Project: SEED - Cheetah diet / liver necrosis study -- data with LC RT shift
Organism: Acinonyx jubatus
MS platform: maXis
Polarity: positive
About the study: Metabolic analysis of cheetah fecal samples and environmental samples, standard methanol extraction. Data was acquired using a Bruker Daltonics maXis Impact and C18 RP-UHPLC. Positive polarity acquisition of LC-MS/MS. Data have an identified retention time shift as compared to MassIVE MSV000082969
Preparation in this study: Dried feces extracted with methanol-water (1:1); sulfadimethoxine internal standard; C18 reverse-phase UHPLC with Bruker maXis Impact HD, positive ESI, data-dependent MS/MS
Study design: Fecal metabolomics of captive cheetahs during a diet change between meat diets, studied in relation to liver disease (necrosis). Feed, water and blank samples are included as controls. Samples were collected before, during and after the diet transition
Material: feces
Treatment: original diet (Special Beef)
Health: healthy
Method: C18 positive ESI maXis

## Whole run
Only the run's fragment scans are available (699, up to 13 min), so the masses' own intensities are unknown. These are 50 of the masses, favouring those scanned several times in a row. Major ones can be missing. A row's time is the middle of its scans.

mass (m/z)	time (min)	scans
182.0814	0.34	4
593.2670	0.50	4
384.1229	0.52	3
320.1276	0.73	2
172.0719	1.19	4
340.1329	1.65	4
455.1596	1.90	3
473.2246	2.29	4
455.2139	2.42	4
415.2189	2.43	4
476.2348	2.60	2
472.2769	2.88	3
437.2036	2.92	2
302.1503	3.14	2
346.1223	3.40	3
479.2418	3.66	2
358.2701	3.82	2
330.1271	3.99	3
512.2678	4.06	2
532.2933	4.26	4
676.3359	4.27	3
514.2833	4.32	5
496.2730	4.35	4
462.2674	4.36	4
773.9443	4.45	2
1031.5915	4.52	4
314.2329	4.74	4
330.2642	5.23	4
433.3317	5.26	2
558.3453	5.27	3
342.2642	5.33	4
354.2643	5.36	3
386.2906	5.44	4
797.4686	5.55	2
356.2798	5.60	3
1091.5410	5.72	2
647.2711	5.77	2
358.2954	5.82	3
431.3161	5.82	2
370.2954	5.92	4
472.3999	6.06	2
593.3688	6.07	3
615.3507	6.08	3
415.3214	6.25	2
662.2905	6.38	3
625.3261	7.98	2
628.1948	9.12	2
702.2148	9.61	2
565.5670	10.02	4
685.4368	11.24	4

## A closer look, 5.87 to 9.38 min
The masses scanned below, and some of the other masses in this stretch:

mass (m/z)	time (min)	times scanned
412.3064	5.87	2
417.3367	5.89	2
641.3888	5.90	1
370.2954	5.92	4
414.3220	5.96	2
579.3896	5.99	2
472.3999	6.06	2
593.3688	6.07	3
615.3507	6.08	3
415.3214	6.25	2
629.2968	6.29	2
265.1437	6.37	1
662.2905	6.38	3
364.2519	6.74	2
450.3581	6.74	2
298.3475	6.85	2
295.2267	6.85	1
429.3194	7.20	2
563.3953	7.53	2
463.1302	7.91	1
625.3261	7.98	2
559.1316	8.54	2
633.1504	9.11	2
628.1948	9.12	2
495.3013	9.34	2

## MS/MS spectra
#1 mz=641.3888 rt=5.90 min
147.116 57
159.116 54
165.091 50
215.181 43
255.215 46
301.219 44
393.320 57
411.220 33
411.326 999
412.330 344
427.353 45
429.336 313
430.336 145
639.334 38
Likely formula C34H56O11 ([M+H]+, ion C34H57O11+). Class: Steroids and steroid derivatives.
Annotated peaks: 159.116: C12H15+; 165.091: C10H13O2+; 393.320: C21H45O6+; 411.326: C28H43O2+; 429.336: C28H45O3+

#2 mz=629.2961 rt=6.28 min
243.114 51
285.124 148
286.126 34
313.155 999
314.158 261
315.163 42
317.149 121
Ion formula probably C35H41N4O7+. Class: Tetrapyrroles and derivatives.
Annotated peaks: 243.114: C14H15N2O2+; 285.124: C16H17N2O3+; 313.155: C18H21N2O3+; 317.149: C17H21N2O4+

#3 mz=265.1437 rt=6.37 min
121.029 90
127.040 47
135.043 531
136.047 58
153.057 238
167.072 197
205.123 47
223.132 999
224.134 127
Likely formula C15H20O4 ([M+H]+, ion C15H21O4+).
Annotated peaks: 121.029: C7H5O2+; 127.040: C6H7O3+; 135.043: C8H7O2+; 205.123: C13H17O2+ loss of C2H4O2; 223.132: C13H19O3+ loss of C2H2O

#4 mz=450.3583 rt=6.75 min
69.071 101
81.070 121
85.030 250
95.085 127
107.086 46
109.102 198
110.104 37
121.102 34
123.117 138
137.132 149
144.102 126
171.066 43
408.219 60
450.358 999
Composition C27H48NO4+; not identified further. Class: Prenol lipids.
Annotated peaks: 69.071: C5H9+; 81.070: C6H9+; 95.085: C7H11+; 107.086: C8H11+; 109.102: C8H13+; 121.102: C9H13+; 123.117: C9H15+; 137.132: C10H17+; 144.102: C7H14NO2+; 171.066: C8H11O4+; 450.358: C27H48NO4+ precursor

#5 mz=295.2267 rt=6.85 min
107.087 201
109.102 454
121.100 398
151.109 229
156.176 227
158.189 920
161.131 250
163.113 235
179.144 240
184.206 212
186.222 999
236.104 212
Ion formula probably C18H31O3+. A better scan would help confirm this. Much of the strong signal is not assigned to this ion.

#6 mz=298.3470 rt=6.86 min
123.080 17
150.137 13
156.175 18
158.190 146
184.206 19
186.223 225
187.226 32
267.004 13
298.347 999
Composition C20H44N+; not identified further. A better scan would help confirm this.

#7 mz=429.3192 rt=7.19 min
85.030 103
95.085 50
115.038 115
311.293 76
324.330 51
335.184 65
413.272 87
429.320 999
Ion formula probably C22H46NaO6+. A better scan would help confirm this.

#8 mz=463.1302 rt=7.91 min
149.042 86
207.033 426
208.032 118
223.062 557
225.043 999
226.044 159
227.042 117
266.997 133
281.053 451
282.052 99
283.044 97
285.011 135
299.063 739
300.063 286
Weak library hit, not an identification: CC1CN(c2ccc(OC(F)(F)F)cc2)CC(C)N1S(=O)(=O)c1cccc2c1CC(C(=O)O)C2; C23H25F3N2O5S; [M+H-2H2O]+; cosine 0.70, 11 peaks.

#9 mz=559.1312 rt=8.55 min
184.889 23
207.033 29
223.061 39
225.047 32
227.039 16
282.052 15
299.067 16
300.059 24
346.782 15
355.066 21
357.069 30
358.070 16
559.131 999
Likely formula C25H26N4O7S2 ([M+H]+, ion C25H27N4O7S2+). A better scan would help confirm this.
Annotated peaks: 227.039: C11H7N4S+; 282.052: C14H8N3O4+; 300.059: C18H10N3S+; 559.131: C25H27N4O7S2+ precursor
Candidates for C25H26N4O7S2 [M+H]+, with the chance of each: 0.26 COc1cccc(C=NNC(=O)C2CN(S(=O)(=O)c3ccccc3)CCN2S(=O)(=O)c2ccccc2)c1O; 0.07 COc1cc(C=NNC(=O)C2CN(S(=O)(=O)c3ccccc3)CCN2S(=O)(=O)c2ccccc2)ccc1O; 0.67 none of these

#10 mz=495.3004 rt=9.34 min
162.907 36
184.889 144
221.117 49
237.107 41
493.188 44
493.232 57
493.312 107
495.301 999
Ion formula probably C33H39N2O2+. A better scan would help confirm this.

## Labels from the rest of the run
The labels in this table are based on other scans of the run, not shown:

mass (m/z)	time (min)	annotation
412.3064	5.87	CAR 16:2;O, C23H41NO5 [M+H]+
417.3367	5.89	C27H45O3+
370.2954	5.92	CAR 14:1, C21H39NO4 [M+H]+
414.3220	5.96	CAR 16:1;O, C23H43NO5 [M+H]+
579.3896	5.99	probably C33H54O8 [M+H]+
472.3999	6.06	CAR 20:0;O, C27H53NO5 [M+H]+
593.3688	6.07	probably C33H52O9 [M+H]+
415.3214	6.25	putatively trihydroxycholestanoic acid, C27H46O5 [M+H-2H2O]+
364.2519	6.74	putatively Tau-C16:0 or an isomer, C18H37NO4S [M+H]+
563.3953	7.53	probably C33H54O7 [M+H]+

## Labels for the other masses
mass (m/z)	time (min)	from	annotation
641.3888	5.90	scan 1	probably C34H56O11 [M+H]+
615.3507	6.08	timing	probably [M+Na]+ of the molecule that gives 593.3688 (C33H52O9)
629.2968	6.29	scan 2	tentatively C35H41N4O7+
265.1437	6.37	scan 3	probably C15H20O4 [M+H]+
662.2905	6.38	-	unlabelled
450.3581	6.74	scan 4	C27H48NO4+
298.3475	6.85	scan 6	probably C20H44N+
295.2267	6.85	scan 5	tentatively C18H31O3+ (the spectrum may be mixed)
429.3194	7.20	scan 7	tentatively C22H46NaO6+
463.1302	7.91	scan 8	unlabelled
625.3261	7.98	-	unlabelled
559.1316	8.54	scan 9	probably C25H26N4O7S2 [M+H]+
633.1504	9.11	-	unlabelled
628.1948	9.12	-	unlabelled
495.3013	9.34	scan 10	tentatively C33H39N2O2+

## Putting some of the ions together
- At 6.07 min, 2 masses probably come from one molecule, C33H52O9: 593.3688 [M+H]+ and 615.3507 [M+Na]+.